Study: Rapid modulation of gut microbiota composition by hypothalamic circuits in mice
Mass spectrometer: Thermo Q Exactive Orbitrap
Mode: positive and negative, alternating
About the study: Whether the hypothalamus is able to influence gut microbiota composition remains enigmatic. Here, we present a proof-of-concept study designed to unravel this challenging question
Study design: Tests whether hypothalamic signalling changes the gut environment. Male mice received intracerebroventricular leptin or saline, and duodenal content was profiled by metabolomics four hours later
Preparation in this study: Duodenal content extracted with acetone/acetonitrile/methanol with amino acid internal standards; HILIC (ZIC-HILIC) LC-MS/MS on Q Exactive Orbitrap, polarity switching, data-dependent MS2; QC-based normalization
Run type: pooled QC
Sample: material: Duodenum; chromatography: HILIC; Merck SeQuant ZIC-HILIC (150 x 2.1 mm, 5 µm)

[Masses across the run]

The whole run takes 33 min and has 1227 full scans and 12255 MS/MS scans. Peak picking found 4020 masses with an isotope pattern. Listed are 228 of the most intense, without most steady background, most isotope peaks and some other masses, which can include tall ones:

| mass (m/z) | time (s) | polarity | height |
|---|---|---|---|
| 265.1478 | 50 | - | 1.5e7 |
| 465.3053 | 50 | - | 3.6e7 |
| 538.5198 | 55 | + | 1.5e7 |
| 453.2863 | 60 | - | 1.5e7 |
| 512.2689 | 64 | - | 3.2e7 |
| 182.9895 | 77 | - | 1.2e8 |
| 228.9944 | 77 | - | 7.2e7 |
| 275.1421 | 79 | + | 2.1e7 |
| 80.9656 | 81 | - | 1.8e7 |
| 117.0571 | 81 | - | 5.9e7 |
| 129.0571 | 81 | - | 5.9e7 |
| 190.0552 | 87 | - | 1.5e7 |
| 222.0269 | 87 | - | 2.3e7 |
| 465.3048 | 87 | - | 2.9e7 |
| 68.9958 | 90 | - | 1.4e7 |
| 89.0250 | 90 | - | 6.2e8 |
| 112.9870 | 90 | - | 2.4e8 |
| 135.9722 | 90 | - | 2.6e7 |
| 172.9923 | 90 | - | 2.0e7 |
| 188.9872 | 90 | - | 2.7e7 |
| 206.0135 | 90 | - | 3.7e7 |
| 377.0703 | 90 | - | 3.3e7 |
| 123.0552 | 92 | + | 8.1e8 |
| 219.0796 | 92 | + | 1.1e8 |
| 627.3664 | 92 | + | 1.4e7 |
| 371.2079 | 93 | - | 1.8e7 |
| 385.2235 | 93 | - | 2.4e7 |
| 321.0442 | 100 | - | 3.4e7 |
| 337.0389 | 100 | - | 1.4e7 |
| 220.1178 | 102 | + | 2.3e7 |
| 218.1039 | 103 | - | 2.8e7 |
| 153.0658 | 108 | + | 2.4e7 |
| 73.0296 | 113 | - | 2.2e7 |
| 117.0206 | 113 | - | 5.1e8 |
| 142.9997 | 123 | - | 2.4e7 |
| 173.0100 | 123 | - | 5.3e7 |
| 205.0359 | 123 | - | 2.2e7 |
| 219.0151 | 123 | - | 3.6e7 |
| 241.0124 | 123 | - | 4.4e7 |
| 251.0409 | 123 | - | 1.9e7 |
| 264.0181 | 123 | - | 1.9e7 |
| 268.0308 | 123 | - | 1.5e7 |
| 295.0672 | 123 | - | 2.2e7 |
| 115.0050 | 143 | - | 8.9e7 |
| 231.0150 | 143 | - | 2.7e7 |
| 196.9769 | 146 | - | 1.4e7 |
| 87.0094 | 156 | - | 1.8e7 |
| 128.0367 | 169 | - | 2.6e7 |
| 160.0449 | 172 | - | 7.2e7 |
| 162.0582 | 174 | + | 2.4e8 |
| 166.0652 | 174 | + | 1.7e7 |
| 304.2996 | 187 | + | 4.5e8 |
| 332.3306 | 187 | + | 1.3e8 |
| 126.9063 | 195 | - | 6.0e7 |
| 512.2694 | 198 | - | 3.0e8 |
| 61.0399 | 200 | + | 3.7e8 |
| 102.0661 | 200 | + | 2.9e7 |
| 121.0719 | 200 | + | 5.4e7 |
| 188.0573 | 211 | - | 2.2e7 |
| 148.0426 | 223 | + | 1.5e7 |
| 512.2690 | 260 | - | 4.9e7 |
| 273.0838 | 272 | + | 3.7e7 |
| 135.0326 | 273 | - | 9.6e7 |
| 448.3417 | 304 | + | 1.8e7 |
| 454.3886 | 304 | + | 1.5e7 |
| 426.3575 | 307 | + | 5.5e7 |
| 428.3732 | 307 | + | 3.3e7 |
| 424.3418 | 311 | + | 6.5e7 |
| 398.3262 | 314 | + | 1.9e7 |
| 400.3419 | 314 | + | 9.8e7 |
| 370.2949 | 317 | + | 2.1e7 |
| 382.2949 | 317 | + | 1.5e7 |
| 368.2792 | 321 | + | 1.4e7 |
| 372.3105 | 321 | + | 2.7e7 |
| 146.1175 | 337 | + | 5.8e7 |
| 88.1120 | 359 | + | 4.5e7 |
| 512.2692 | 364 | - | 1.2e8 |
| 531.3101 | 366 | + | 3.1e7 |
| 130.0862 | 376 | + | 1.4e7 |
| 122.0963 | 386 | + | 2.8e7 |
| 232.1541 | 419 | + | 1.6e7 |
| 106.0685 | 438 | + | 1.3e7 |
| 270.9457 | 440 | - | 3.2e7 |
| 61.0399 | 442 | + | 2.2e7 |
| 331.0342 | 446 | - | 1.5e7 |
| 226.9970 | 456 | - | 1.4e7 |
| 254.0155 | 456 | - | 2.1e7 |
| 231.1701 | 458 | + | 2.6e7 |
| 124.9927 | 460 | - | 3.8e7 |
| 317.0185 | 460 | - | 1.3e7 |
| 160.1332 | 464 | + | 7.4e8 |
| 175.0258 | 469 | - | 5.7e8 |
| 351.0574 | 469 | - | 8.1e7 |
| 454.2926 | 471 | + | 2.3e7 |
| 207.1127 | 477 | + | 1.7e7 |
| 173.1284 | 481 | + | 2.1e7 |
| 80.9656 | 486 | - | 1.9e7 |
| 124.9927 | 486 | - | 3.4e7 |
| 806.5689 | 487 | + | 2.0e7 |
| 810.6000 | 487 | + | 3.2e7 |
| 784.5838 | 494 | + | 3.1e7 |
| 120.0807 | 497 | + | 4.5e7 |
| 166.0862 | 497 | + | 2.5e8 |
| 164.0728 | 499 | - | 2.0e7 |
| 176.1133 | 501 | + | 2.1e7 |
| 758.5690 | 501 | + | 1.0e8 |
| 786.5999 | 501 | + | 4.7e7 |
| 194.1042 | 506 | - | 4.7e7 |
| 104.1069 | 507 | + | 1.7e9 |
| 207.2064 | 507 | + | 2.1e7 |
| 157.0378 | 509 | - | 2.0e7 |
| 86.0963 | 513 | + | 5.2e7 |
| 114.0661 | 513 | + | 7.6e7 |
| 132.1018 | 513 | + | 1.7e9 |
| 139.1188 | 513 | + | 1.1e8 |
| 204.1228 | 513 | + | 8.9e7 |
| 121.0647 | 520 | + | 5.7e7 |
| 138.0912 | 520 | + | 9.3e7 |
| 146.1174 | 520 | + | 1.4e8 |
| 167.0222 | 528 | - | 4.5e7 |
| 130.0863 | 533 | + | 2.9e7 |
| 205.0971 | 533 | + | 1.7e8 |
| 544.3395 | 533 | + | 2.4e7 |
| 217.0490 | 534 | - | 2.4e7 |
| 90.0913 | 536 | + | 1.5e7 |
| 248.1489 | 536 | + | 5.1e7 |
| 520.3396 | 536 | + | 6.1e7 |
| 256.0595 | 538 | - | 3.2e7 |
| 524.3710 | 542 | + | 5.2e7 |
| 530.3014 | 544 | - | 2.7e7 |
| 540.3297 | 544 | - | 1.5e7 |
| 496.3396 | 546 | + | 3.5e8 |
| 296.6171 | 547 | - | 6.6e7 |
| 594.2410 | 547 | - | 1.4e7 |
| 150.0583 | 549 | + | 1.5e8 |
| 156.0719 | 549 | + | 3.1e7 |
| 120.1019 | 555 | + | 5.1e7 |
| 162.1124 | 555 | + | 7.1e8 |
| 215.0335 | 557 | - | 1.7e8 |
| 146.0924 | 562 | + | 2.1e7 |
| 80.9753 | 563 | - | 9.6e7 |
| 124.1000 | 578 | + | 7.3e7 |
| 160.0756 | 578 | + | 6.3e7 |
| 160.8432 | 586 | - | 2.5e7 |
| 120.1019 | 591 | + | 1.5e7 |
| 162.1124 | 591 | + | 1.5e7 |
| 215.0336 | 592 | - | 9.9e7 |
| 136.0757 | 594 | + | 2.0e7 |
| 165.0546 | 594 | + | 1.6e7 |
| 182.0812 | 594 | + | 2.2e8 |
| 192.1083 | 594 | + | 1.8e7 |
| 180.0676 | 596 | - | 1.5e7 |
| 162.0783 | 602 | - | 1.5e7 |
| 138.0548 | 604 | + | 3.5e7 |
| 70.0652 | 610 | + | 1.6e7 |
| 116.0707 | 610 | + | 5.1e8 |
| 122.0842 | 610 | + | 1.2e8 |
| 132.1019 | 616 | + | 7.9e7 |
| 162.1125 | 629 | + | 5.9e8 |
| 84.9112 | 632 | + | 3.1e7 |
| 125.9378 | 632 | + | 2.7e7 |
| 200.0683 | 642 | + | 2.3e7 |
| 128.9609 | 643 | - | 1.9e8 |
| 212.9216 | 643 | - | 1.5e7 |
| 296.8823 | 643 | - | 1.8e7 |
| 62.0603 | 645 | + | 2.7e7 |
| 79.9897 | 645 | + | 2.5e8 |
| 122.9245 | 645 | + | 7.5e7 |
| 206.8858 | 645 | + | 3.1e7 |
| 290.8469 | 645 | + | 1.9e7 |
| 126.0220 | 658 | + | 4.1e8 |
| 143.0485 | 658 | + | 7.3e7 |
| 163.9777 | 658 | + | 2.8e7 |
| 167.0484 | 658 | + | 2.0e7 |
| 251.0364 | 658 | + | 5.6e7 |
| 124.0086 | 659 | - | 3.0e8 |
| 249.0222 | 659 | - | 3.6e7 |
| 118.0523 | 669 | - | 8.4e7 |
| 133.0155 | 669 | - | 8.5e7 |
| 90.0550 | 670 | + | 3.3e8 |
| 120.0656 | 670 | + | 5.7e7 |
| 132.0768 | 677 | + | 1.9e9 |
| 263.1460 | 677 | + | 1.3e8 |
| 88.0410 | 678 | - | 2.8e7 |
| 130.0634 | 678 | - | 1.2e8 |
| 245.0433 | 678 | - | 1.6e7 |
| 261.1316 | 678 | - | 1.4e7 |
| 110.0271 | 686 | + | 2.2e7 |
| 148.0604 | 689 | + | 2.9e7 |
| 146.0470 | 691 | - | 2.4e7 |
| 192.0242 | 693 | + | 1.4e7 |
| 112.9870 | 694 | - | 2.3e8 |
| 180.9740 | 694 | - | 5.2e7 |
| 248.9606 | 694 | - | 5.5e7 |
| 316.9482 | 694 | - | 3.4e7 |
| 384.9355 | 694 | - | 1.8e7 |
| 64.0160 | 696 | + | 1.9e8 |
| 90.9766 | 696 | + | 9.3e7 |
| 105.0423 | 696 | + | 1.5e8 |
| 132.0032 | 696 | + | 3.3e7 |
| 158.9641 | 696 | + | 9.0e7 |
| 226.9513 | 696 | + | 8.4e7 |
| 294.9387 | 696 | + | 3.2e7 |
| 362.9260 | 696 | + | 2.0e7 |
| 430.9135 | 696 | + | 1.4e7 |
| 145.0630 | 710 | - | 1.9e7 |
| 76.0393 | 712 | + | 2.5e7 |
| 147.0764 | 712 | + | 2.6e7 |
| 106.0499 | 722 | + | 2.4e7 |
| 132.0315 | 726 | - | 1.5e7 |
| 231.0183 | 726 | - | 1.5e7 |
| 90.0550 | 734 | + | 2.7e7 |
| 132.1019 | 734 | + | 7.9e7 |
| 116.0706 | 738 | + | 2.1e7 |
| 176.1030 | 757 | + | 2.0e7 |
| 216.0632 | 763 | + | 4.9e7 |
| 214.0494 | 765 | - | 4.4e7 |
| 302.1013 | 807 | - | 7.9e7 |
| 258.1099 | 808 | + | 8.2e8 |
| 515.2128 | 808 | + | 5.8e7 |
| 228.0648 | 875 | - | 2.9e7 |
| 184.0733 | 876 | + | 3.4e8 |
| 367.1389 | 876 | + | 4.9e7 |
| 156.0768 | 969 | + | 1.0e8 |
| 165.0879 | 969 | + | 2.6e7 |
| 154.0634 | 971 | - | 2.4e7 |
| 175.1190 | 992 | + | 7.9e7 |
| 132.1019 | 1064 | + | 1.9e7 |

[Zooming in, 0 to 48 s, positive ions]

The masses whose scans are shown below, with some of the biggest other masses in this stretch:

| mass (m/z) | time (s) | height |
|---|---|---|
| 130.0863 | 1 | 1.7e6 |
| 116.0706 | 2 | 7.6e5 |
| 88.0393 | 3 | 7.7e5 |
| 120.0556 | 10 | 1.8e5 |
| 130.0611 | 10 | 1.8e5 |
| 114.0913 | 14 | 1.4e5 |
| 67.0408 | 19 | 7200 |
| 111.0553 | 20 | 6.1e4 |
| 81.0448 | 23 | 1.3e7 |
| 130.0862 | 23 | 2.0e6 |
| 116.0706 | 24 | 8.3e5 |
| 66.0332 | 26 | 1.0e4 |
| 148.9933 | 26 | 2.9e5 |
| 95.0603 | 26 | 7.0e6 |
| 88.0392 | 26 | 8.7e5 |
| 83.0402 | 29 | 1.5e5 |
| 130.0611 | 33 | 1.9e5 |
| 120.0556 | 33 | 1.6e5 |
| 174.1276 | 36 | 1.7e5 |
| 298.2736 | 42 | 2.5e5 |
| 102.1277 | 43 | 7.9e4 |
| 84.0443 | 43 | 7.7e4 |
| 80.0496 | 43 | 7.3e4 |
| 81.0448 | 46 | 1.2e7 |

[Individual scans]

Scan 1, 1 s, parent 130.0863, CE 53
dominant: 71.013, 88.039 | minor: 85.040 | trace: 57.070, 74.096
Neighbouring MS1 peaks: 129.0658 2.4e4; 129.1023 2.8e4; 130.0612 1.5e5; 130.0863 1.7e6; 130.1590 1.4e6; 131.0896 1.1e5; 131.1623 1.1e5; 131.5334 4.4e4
The ion is C6H12NO2+. (p = 1.00)

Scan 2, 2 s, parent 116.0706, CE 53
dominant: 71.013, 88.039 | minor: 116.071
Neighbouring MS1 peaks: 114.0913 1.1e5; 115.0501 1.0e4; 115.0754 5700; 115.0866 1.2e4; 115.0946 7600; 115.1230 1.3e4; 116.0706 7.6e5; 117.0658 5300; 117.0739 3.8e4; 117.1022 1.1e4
The ion is C5H10NO2+. (p = 1.00)

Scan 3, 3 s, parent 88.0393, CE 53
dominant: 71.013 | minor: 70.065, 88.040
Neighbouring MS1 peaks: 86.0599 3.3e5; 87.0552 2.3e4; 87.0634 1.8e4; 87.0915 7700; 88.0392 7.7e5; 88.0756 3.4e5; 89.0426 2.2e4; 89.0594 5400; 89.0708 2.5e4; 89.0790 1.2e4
The ion is C3H6NO2+. (p = 1.00)

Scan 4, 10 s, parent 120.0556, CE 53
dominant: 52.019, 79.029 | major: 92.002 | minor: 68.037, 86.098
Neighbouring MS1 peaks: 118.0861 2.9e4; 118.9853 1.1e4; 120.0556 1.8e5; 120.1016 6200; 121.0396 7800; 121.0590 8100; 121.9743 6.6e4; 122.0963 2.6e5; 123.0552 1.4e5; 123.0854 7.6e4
The ion is C6H6N3+. (p = 1.00)

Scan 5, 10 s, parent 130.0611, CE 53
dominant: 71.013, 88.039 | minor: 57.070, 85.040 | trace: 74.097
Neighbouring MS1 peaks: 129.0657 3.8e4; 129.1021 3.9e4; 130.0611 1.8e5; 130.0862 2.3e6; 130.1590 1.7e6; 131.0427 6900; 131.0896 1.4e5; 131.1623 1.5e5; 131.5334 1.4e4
Likely formula C4H7N3O2 ([M+H]+, ion C4H8N3O2+). (p = 0.98)

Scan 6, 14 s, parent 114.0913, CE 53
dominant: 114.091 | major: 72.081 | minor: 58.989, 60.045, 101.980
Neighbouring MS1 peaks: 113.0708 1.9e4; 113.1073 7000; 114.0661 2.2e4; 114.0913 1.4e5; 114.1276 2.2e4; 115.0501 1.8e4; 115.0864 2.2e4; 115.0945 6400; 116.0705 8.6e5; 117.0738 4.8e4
The ion is C6H12NO+. (p = 0.99).
Candidates for C6H11NO [M+H]+, with the chance of each: 1-(2,3-dimethylaziridin-1-yl)ethanone, CC(=O)N1C(C)C1C 0.12; N-acetylpyrrolidine, CC(=O)N1CCCC1 0.07; 5-ethyl-2-methylidene-1,3-oxazolidine, C=C1NCC(CC)O1 0.04; other 0.77

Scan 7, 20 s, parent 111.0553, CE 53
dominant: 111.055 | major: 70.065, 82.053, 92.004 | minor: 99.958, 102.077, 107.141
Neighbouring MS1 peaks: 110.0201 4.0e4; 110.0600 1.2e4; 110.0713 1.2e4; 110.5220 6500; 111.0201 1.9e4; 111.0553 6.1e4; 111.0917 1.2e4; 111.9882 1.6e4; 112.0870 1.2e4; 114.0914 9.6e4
Likely formula C5H6N2O ([M+H]+, ion C5H7N2O+).

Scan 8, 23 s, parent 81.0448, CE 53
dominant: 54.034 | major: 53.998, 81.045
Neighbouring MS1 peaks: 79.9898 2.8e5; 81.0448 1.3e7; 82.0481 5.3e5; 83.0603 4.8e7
Likely formula C4H4N2 ([M+H]+, ion C4H5N2+). (p = 0.90)

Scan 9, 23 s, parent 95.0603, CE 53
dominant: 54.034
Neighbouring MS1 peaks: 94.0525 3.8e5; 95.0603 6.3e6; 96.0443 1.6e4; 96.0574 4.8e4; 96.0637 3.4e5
The ion is C5H7N2+. (p = 1.00)

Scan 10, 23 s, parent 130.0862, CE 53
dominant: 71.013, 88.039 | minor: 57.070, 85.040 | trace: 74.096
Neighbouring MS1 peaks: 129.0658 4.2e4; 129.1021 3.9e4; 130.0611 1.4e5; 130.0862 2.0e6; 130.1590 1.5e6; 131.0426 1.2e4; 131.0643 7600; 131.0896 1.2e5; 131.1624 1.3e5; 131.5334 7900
The ion is C6H12NO2+. (p = 1.00)

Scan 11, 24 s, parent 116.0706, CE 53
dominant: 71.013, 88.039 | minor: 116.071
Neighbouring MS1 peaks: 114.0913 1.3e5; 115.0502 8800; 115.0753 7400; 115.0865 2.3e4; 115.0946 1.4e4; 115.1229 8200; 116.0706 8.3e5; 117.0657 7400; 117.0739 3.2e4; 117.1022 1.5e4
The ion is C5H10NO2+. (p = 1.00)

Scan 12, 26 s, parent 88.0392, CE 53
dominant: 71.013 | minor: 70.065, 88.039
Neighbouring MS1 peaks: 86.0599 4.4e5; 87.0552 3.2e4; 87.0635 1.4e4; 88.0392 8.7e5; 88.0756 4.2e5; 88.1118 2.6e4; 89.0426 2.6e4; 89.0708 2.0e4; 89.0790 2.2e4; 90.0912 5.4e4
The ion is C3H6NO2+. (p = 1.00)

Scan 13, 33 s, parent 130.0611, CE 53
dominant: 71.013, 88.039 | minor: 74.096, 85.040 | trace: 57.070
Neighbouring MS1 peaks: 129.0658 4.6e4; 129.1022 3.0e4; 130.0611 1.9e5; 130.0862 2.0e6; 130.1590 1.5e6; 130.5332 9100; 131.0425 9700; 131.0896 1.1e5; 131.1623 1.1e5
Likely formula C4H7N3O2 ([M+H]+, ion C4H8N3O2+). (p = 0.98)

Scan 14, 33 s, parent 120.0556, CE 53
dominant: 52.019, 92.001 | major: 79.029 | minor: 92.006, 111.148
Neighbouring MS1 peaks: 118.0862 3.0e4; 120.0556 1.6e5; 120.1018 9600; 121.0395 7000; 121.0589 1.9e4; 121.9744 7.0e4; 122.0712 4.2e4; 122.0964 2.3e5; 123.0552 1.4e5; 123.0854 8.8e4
The ion is C6H6N3+. (p = 1.00)

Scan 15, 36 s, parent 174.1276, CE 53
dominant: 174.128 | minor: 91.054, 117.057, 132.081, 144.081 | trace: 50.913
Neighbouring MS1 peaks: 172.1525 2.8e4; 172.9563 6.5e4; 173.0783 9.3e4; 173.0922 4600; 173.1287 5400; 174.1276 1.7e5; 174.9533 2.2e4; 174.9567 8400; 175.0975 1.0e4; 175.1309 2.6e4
Likely formula C12H15N ([M+H]+, ion C12H16N+). (p = 0.95).
Candidates for C12H15N [M+H]+, with the chance of each: 2,2,4-Trimethyl-1,2-dihydroquinoline, CC1=CC(C)(C)Nc2ccccc21 0.41; 7-(2-methylpropyl)-1H-indole, CC(C)Cc1cccc2cc[nH]c12 0.03; other 0.56

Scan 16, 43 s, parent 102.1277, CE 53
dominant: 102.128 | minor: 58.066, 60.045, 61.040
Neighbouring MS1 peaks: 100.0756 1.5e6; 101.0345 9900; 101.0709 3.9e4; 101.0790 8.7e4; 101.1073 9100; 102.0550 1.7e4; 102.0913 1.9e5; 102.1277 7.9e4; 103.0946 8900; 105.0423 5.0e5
Likely formula C6H15N ([M+H]+, ion C6H16N+). The spectrum may be mixed.

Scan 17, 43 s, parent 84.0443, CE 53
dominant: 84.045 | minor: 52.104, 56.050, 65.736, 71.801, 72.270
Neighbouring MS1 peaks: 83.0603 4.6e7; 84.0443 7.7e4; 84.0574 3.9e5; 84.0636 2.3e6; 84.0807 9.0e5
Neutral losses: CO to 56.050. Tentative composition C4H6NO+. Possibly formed in the source. The spectrum may be mixed.

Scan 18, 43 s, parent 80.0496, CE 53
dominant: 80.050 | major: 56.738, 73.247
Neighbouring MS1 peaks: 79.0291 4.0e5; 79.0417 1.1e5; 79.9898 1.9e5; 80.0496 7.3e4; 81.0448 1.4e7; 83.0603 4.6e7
Tentative composition C5H6N+. Another ion of the same compound would help confirm this. The spectrum may be mixed.

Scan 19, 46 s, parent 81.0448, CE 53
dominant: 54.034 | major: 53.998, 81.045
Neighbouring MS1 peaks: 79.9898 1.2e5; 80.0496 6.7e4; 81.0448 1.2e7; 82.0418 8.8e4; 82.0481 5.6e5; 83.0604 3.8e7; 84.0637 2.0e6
Likely formula C4H4N2 ([M+H]+, ion C4H5N2+). (p = 0.90)

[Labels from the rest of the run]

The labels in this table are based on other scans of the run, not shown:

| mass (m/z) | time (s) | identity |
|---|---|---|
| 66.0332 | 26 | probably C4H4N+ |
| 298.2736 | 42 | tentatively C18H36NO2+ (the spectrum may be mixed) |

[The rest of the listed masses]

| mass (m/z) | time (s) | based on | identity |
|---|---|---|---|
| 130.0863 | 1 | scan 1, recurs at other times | C6H12NO2+ (perhaps background, or a peak's tail) |
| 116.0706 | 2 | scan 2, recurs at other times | C5H10NO2+ (perhaps background, or a peak's tail) |
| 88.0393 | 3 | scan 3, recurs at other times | C3H6NO2+ (perhaps background, or a peak's tail) |
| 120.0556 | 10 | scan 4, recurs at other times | C6H6N3+ (perhaps background, or a peak's tail) |
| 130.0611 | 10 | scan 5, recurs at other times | probably C4H7N3O2 [M+H]+ (perhaps background, or a peak's tail) |
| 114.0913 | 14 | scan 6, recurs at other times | C6H12NO+ (perhaps background, or a peak's tail) |
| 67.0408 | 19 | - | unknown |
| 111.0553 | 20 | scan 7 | probably C5H6N2O [M+H]+ |
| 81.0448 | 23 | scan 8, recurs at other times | probably C4H4N2 [M+H]+ (perhaps background, or a peak's tail) |
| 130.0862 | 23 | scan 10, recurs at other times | C6H12NO2+ (perhaps background, or a peak's tail) |
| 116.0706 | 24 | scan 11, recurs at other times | C5H10NO2+ (perhaps background, or a peak's tail) |
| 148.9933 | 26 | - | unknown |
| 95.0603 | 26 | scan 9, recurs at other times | C5H7N2+ (perhaps background, or a peak's tail) |
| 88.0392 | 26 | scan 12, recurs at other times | C3H6NO2+ (perhaps background, or a peak's tail) |
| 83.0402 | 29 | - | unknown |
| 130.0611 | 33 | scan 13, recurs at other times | probably C4H7N3O2 [M+H]+ (perhaps background, or a peak's tail) |
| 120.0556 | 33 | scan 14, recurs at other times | C6H6N3+ (perhaps background, or a peak's tail) |
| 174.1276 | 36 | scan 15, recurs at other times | probably C12H15N [M+H]+ (perhaps background, or a peak's tail) |
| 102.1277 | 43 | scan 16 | probably C6H15N [M+H]+ (the spectrum may be mixed) |
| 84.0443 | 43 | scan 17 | tentatively C4H6NO+ (the spectrum may be mixed) |
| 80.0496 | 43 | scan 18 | tentatively C5H6N+ (the spectrum may be mixed) |
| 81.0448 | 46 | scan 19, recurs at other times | probably C4H4N2 [M+H]+ (perhaps background, or a peak's tail) |